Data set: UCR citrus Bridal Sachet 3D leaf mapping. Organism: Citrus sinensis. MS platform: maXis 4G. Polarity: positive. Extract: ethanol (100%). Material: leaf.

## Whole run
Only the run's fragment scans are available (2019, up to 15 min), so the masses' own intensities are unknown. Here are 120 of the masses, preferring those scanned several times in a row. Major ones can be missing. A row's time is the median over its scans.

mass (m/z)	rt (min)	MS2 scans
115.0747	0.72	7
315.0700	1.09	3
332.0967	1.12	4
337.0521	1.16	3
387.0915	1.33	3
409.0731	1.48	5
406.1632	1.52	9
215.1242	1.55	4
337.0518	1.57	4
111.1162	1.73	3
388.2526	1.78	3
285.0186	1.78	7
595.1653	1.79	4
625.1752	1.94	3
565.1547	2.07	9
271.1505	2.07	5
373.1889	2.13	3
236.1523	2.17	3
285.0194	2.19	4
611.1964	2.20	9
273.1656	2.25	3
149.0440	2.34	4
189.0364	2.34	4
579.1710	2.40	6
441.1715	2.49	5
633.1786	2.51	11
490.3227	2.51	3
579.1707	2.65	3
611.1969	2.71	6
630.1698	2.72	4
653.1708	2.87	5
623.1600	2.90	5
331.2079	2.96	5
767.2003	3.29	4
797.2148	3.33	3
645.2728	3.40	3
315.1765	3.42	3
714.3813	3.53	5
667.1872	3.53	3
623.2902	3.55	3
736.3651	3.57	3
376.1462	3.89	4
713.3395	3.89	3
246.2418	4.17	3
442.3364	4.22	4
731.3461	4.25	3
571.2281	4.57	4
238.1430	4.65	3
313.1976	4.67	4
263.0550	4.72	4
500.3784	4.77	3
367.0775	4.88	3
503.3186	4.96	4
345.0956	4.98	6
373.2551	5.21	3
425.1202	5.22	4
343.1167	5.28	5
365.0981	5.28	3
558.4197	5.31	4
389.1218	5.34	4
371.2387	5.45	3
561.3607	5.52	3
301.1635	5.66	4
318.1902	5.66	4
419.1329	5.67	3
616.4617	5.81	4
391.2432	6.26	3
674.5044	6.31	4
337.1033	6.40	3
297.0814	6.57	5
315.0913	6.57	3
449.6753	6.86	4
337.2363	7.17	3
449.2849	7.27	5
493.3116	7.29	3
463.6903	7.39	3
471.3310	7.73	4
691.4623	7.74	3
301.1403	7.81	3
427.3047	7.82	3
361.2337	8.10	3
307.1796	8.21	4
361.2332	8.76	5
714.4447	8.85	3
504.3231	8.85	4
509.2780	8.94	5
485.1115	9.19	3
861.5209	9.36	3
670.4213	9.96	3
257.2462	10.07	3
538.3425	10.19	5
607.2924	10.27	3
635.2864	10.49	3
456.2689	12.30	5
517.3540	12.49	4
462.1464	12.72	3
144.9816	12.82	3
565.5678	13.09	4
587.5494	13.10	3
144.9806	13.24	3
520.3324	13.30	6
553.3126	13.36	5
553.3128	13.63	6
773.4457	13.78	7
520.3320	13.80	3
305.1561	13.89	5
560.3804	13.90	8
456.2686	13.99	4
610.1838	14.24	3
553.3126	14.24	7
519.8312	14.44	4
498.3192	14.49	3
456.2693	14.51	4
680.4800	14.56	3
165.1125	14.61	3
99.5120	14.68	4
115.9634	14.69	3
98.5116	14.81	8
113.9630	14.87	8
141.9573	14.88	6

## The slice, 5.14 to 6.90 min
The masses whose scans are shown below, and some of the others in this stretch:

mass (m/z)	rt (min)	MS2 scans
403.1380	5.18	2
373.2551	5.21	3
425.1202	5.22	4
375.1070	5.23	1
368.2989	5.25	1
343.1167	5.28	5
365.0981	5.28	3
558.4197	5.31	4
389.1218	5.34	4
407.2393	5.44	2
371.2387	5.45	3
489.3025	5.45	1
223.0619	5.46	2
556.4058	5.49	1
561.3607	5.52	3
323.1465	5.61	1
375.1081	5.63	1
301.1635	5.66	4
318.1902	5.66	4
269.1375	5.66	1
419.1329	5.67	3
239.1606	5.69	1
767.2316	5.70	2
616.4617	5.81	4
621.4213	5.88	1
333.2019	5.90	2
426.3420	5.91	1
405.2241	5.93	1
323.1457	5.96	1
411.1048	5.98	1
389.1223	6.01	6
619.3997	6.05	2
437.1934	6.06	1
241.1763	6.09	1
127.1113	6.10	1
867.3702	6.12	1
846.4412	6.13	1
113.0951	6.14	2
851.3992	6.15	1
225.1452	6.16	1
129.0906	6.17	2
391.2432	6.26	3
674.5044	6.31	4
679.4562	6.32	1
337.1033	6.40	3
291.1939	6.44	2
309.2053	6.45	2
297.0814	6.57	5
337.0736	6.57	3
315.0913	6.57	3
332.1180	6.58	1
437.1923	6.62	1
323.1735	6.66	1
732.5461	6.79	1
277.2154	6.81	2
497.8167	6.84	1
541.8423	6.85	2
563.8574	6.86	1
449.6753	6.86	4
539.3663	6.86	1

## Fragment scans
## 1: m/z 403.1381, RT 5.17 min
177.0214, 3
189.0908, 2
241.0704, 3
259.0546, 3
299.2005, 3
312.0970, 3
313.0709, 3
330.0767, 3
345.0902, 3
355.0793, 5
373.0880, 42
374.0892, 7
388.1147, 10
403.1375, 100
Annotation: Likely formula C21H22O8 ([M+H]+, ion C21H23O8+). Estimated probability 0.99.
Assigned peaks: 189.0908 C12H13O2+; 241.0704 C11H13O6+; 313.0709 C17H13O6+ (C4H10O2 lost); 355.0793 C19H15O7+; 373.0880 C19H17O8+ (C2H6 lost); 403.1375 precursor
Structure candidates for C21H22O8 [M+H]+, most likely first: Nobiletin, COc1ccc(-c2cc(=O)c3c(OC)c(OC)c(OC)c(OC)c3o2)cc1OC 0.10; COc1ccc(OC)c(-c2cc(=O)c3c(OC)c(OC)c(OC)c(OC)c3o2)c1 0.06; Hexamethylquercetagetin, COc1ccc(-c2oc3cc(OC)c(OC)c(OC)c3c(=O)c2OC)cc1OC 0.05; something else 0.79

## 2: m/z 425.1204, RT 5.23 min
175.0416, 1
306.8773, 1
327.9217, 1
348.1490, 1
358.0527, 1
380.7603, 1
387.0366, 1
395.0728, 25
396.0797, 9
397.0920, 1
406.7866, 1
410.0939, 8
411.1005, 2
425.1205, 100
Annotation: Comes out with scan 1, and the two masses fit one molecule, C21H22O8, as [M+H]+ there and [M+Na]+ here. Tentatively Nobiletin, COc1ccc(-c2cc(=O)c3c(OC)c(OC)c(OC)c(OC)c3o2)cc1OC (C21H22O8, [M+Na]+). Estimated probability 0.69.
Assigned peaks: 395.0728 C19H16NaO8+ (C2H6 lost); 411.1005 C20H20NaO8+ (CH2 lost); 425.1205 precursor
Structure candidates for C21H22O8 [M+Na]+, most likely first: Nobiletin, COc1ccc(-c2cc(=O)c3c(OC)c(OC)c(OC)c(OC)c3o2)cc1OC 0.69; something else 0.31

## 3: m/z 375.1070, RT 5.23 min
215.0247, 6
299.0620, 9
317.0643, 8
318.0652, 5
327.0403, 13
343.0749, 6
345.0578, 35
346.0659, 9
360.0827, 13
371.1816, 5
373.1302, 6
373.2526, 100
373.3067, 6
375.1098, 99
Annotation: Best ion formula, uncertain: C19H19O8+.

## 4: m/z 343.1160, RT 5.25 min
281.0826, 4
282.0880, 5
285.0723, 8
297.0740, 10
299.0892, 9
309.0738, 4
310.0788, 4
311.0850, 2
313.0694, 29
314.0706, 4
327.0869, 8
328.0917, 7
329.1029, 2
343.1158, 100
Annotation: Level 2: Scutellarein tetramethyl ether | C19H18O6 | [M+H]+ | COc1ccc(-c2cc(=O)c3c(OC)c(OC)c(OC)cc3o2)cc1.
Assigned peaks: 285.0723 C16H13O5+ (C3H6O lost); 297.0740 C17H13O5+ (C2H6O lost); 299.0892 C17H15O5+ (C2H4O lost); 309.0738 C18H13O5+; 313.0694 C17H13O6+ (C2H6 lost); 327.0869 C18H15O6+ (CH4 lost); 329.1029 C18H17O6+ (CH2 lost); 343.1158 precursor

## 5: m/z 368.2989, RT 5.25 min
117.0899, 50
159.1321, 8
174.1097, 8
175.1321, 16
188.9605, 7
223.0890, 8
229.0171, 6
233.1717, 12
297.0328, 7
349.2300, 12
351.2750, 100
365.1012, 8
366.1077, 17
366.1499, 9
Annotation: No annotation.

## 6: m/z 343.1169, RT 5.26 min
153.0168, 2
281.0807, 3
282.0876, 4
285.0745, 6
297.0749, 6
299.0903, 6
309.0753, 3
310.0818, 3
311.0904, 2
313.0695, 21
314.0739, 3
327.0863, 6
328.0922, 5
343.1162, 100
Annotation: Neutral formula C19H18O6 ([M+H]+); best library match Scutellarein tetramethyl ether, SMILES c1cc(-c2cc(=O)c3c(OC)c(OC)c(OC)cc3o2)ccc1OC.
Assigned peaks: 153.0168 C7H5O4+; 281.0807 C17H13O4+ (C2H6O2 lost); 285.0745 C16H13O5+ (C3H6O lost); 297.0749 C17H13O5+ (C2H6O lost); 299.0903 C17H15O5+ (C2H4O lost); 309.0753 C18H13O5+; 311.0904 C18H15O5+ (CH4O lost); 313.0695 C17H13O6+ (C2H6 lost); 327.0863 C18H15O6+ (CH4 lost); 343.1162 precursor

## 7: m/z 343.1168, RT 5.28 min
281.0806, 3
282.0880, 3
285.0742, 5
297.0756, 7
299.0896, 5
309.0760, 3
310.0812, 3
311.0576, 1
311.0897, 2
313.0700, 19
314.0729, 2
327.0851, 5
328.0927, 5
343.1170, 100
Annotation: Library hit: Scutellarein tetramethyl ether; C19H18O6; [M+H]+; COc1ccc(-c2cc(=O)c3c(OC)c(OC)c(OC)cc3o2)cc1.
Assigned peaks: 281.0806 C17H13O4+ (C2H6O2 lost); 285.0742 C16H13O5+ (C3H6O lost); 297.0756 C17H13O5+ (C2H6O lost); 299.0896 C17H15O5+ (C2H4O lost); 309.0760 C18H13O5+; 311.0897 C18H15O5+ (CH4O lost); 313.0700 C17H13O6+ (C2H6 lost); 327.0851 C18H15O6+ (CH4 lost); 343.1170 precursor

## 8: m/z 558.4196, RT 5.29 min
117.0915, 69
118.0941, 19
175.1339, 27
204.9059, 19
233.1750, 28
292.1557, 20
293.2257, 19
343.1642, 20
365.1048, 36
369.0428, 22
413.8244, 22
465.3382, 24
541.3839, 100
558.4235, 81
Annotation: Ion formula C27H60NO10+; adduct and structure open. A better scan would help confirm this. Some main peaks are unassigned, so the spectrum may be mixed.

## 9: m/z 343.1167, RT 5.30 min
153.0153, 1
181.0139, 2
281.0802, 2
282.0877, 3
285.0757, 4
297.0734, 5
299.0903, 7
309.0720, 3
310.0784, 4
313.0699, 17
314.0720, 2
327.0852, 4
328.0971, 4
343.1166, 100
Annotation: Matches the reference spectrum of Scutellarein tetramethyl ether. Formula C19H18O6, ion [M+H]+, structure O(C)c1c(OC)cc2oc(-c3ccc(OC)cc3)cc(=O)c2c1OC.
Assigned peaks: 181.0139 C8H5O5+; 281.0802 C17H13O4+ (C2H6O2 lost); 285.0757 C16H13O5+ (C3H6O lost); 297.0734 C17H13O5+ (C2H6O lost); 299.0903 C17H15O5+ (C2H4O lost); 313.0699 C17H13O6+ (C2H6 lost); 327.0852 C18H15O6+ (CH4 lost); 343.1166 precursor

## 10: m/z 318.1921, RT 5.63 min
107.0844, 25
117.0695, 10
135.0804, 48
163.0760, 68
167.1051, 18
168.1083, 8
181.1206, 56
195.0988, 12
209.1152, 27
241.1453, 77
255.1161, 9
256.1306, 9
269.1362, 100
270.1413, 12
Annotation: Likely formula C15H24O6 ([M+NH4]+, ion C15H28NO6+). Estimated probability 0.93.
Assigned peaks: 107.0844 C8H11+; 117.0695 C9H9+; 135.0804 C9H11O+; 163.0760 C10H11O2+; 167.1051 C10H15O2+; 181.1206 C11H17O2+; 209.1152 C12H17O3+; 269.1362 C14H21O5+

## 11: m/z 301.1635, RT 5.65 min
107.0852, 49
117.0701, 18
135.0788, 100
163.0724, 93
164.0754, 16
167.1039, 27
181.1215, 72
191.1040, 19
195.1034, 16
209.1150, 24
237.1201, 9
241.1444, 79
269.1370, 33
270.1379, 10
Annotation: Appears at about the same time as scan 10, and the two masses fit one molecule, C15H24O6, as [M+NH4]+ there and [M+H]+ here. That would make the ion C15H25O6+.
Assigned peaks: 107.0852 C8H11+; 117.0701 C9H9+; 135.0788 C9H11O+; 181.1215 C11H17O2+; 209.1150 C12H17O3+ (C3H8O3 lost); 241.1444 C13H21O4+ (C2H4O2 lost); 269.1370 C14H21O5+ (CH4O lost)

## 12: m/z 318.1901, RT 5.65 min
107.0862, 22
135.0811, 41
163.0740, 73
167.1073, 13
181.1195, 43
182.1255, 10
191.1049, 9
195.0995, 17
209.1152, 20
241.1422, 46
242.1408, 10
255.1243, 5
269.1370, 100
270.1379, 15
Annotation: Likely formula C15H24O6 ([M+NH4]+, ion C15H28NO6+). Estimated probability 0.95.
Assigned peaks: 107.0862 C8H11+; 135.0811 C9H11O+; 163.0740 C10H11O2+; 167.1073 C10H15O2+; 191.1049 C12H15O2+; 209.1152 C12H17O3+; 241.1422 C13H21O4+ (C2H7NO2 lost); 269.1370 C14H21O5+

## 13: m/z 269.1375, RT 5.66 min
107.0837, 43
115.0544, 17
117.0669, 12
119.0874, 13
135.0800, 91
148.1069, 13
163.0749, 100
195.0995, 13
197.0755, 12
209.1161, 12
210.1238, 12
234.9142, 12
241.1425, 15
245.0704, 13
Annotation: Likely formula C14H20O5 ([M+H]+, ion C14H21O5+). Estimated probability 0.77.
Assigned peaks: 107.0837 C8H11+; 115.0544 C9H7+; 135.0800 C9H11O+; 163.0749 C10H11O2+; 195.0995 C11H15O3+ (C3H6O2 lost); 209.1161 C12H17O3+ (C2H4O2 lost); 241.1425 C13H21O4+ (CO lost)

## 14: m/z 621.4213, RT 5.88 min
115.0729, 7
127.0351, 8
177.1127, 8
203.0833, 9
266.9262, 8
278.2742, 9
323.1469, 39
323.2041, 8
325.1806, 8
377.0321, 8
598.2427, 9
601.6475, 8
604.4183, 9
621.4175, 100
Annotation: Best ion formula, uncertain: C30H62NaO11+. This ion alone may not settle the call.

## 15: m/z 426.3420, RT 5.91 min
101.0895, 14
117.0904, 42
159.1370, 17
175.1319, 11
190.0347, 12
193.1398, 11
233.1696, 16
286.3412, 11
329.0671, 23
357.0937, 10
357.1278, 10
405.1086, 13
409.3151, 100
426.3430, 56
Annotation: Mass differences fit NH3 to 409.3151.

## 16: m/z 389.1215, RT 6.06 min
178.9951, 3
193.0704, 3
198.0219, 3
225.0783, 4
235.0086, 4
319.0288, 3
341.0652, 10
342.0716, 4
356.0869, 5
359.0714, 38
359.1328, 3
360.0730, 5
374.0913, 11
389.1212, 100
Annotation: Likely formula C20H20O8 ([M+H]+, ion C20H21O8+). Estimated probability 0.87. Class: Flavonoids.
Assigned peaks: 193.0704 C7H13O6+; 341.0652 C18H13O7+; 359.0714 C18H15O8+ (C2H6 lost); 389.1212 precursor
Structure candidates for C20H20O8 [M+H]+, most likely first: 5-Demethylnobiletin, COc1ccc(-c2cc(=O)c3c(O)c(OC)c(OC)c(OC)c3o2)cc1OC 0.07; 4'-hydroxy-3',5,6,7,8-pentamethoxyflavone, COc1cc(-c2cc(=O)c3c(OC)c(OC)c(OC)c(OC)c3o2)ccc1O 0.04; something else 0.89

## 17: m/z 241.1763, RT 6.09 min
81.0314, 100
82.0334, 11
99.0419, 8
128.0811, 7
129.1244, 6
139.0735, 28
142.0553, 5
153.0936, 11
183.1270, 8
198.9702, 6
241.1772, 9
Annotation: Unassigned.

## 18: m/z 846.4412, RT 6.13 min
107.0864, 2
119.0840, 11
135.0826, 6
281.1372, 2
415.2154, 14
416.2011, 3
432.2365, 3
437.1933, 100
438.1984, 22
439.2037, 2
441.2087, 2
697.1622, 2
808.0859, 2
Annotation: Best ion formula, uncertain: C48H64NO12+. This ion alone may not settle the call. Estimated probability 0.77.
Assigned peaks: 119.0840 C9H11+; 415.2154 C17H35O11+; 437.1933 C26H29O6+

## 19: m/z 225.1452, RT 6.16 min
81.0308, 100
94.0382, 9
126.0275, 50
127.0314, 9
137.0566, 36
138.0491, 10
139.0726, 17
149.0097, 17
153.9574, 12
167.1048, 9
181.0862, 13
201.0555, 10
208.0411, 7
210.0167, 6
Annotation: Best ion formula, uncertain: C11H22NaO3+. This ion alone may not settle the call. Estimated probability 0.84.
Assigned peaks: 81.0308 C3H6NaO+; 137.0566 C6H10NaO2+ (C5H12O lost); 139.0726 C6H12NaO2+ (C5H10O lost)

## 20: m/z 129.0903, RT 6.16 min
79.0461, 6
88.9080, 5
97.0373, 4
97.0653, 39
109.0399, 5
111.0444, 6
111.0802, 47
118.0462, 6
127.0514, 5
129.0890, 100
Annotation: Mass differences fit H2O to 111.0802. Tentative formulas, best first: C7H13O2+ 0.90. Top candidate: [M+H]+ of C7H12O2. Assuming C7H13O2+: peaks explained: 111.0802 C7H11O+, 97.0653 C6H9O+.

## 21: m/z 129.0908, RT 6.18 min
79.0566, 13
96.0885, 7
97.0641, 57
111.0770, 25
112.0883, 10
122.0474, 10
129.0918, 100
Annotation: Likely formula C7H12O2 ([M+H]+, ion C7H13O2+). Estimated probability 0.73.
Assigned peaks: 97.0641 C6H9O+ (CH4O lost); 129.0918 precursor
Structure candidates for C7H12O2 [M+H]+, most likely first: Methyl (Z)-3-hexenoate, CCC=CCC(=O)OC 0.26; 4-Methoxycyclohexanone, COC1CCC(=O)CC1 0.05; 2-methoxycyclohexanone, COC1CCCCC1=O 0.04; 5-methoxy-4-methylpent-4-en-2-one, COC=C(C)CC(C)=O 0.04; 5-methoxyhex-5-en-2-one, C=C(CCC(C)=O)OC 0.03; something else 0.58

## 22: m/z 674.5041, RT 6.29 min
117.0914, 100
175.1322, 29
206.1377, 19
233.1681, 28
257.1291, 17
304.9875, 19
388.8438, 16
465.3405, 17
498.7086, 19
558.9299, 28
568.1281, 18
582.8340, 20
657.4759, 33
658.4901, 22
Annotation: Ion formula C33H72NO12+; adduct and structure open. This ion alone may not settle the call. Some main peaks are unassigned, so the spectrum may be mixed.

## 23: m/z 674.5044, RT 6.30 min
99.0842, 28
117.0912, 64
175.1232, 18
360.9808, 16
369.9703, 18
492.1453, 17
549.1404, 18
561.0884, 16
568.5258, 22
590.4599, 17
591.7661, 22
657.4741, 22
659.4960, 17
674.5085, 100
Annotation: Ion formula C33H72NO12+; adduct and structure open. This ion alone may not settle the call.

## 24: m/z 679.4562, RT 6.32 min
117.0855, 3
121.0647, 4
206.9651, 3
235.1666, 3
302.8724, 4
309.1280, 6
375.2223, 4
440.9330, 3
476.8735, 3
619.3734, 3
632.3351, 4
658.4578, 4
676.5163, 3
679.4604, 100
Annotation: Best ion formula, uncertain: C33H68NaO12+. This ion alone may not settle the call.

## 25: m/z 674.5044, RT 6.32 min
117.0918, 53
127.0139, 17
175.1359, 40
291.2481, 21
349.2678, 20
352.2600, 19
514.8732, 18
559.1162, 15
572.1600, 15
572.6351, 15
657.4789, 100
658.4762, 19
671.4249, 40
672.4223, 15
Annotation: Ion formula C33H72NO12+; adduct and structure open. This ion alone may not settle the call.

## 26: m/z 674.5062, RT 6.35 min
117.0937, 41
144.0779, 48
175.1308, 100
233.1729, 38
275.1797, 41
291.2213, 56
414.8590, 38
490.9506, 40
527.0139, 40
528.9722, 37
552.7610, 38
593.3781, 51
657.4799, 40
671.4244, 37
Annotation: Ion formula C33H72NO12+; adduct and structure open. This ion alone may not settle the call. Some main peaks are unassigned, so the spectrum may be mixed.

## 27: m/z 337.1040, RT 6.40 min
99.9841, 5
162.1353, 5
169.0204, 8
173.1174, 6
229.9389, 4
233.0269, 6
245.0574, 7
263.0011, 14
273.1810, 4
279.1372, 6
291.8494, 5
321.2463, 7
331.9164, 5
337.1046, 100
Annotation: Best ion formula, uncertain: C18H18NaO5+. This ion alone may not settle the call.

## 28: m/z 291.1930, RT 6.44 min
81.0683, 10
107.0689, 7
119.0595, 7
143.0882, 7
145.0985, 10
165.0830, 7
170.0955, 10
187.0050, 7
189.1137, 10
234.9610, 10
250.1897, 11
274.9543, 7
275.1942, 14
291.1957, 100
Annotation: Best ion formula, uncertain: C18H27O3+. A better scan would help confirm this.

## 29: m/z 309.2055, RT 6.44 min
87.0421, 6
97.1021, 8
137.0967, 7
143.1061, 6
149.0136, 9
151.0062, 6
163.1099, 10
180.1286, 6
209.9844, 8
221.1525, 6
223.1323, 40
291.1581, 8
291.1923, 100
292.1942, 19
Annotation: Best ion formula, uncertain: C18H29O4+. Estimated probability 0.63.
Assigned peaks: 97.1021 C7H13+; 137.0967 C9H13O+; 143.1061 C8H15O2+; 163.1099 C11H15O+; 221.1525 C14H21O2+ (C4H8O2 lost); 223.1323 C13H19O3+ (C5H10O lost); 291.1923 C18H27O3+ (H2O lost)

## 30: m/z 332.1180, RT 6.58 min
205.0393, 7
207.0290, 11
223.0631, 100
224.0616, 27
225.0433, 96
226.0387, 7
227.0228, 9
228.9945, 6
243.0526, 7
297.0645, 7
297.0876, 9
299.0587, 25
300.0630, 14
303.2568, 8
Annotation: Likely siloxane background ion. Estimated probability 0.95.

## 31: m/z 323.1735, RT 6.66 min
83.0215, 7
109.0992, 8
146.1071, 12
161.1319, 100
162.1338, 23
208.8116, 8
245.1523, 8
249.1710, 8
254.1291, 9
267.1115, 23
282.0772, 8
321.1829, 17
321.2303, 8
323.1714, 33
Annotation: Best ion formula, uncertain: C20H23N2O2+. Estimated probability 0.58.
Assigned peaks: 161.1319 C12H17+; 245.1523 C16H21O2+ (C4H2N2 lost); 267.1115 C16H15N2O2+ (C4H8 lost); 323.1714 precursor
Structure candidates for C20H22N2O2 [M+H]+, most likely first: CC(C)(C)c1ccc(CCOc2ncnc3cc(O)ccc23)cc1 (in silico) 0.11; 4-[2-(4-tert-butylphenyl)ethoxy]-1H-quinazolin-2-one, CC(C)(C)c1ccc(CCOc2nc(=O)[nH]c3ccccc23)cc1 0.09; something else 0.80

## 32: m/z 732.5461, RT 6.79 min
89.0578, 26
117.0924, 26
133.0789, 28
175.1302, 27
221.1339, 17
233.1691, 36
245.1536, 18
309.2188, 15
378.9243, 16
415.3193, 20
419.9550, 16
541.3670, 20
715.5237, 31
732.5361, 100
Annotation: Best ion formula, uncertain: C36H78NO13+. This ion alone may not settle the call.

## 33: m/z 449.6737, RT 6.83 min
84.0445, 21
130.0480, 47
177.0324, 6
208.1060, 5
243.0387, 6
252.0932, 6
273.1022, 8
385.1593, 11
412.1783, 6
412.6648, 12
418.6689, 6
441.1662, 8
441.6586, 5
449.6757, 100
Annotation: Fragments with one fitting formula: 84.0445 C4H6NO+.

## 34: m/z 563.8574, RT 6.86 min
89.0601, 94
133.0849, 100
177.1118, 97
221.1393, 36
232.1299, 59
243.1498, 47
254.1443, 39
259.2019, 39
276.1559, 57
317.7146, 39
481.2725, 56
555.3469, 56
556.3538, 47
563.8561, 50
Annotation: Fragments with one fitting formula: 89.0601 C4H9O2+.

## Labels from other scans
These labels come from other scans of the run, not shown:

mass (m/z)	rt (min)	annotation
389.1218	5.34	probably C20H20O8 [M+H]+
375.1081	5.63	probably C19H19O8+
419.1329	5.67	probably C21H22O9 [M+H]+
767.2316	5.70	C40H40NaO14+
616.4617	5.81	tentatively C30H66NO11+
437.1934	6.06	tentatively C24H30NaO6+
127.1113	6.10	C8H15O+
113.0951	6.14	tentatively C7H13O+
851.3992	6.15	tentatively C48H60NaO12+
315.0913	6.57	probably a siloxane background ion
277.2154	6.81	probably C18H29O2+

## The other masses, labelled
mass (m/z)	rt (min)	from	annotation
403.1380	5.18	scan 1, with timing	probably [M+H]+ of the molecule that gives 425.1202 (tentatively Nobiletin)
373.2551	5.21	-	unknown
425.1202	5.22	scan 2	tentatively Nobiletin, C21H22O8 [M+Na]+
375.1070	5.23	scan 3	tentatively C19H19O8+
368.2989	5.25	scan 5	unknown
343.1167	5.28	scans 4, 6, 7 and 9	putatively Scutellarein tetramethyl ether, C19H18O6 [M+H]+
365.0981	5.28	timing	probably [M+Na]+ of the molecule that gives 343.1167 (putatively Scutellarein tetramethyl ether)
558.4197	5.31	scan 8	probably C27H60NO10+ (the spectrum may be mixed)
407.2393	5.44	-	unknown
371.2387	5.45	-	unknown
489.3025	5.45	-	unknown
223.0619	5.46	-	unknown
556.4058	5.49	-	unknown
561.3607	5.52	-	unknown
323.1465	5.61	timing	probably [M+Na]+ of the molecule that gives 301.1635 (C15H24O6)
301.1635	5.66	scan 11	probably C15H24O6 [M+H]+
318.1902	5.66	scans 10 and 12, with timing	probably [M+NH4]+ of the molecule that gives 301.1635 (C15H24O6)
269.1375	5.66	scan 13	probably C14H20O5 [M+H]+
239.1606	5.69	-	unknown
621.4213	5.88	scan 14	tentatively C30H62NaO11+
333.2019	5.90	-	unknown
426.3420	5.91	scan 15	unknown
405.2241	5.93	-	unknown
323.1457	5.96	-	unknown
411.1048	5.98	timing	probably [M+Na]+ of the molecule that gives 389.1223 (C20H20O8)
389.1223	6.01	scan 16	probably C20H20O8 [M+H]+
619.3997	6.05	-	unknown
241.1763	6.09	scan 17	unknown
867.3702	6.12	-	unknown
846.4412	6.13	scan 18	tentatively C48H64NO12+
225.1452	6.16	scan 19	tentatively C11H22NaO3+
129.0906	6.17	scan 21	probably C7H12O2 [M+H]+
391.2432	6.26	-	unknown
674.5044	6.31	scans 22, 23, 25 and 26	probably C33H72NO12+ (the spectrum may be mixed)
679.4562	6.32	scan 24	tentatively C33H68NaO12+
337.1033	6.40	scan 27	tentatively C18H18NaO5+
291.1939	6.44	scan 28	tentatively C18H27O3+
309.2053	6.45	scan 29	tentatively C18H29O4+
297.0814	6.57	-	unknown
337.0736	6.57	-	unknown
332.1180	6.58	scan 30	probably a siloxane background ion
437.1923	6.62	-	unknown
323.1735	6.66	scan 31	tentatively C20H23N2O2+
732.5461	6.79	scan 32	tentatively C36H78NO13+
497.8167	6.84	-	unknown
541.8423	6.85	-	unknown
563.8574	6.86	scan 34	unknown
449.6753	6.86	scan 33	unknown
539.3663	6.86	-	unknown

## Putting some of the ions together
- At 5.22 min, 2 masses probably come from one molecule, tentatively Nobiletin (C21H22O8): 425.1202 [M+Na]+ and 403.1380 [M+H]+.
- At 5.28 min, 2 masses probably come from one molecule, putatively Scutellarein tetramethyl ether (C19H18O6): 343.1167 [M+H]+ and 365.0981 [M+Na]+.
- At 5.66 min, 3 masses probably come from one molecule, C15H24O6: 301.1635 [M+H]+, 323.1465 [M+Na]+ and 318.1902 [M+NH4]+.
- At 6.01 min, 2 masses probably come from one molecule, C20H20O8: 389.1223 [M+H]+ and 411.1048 [M+Na]+.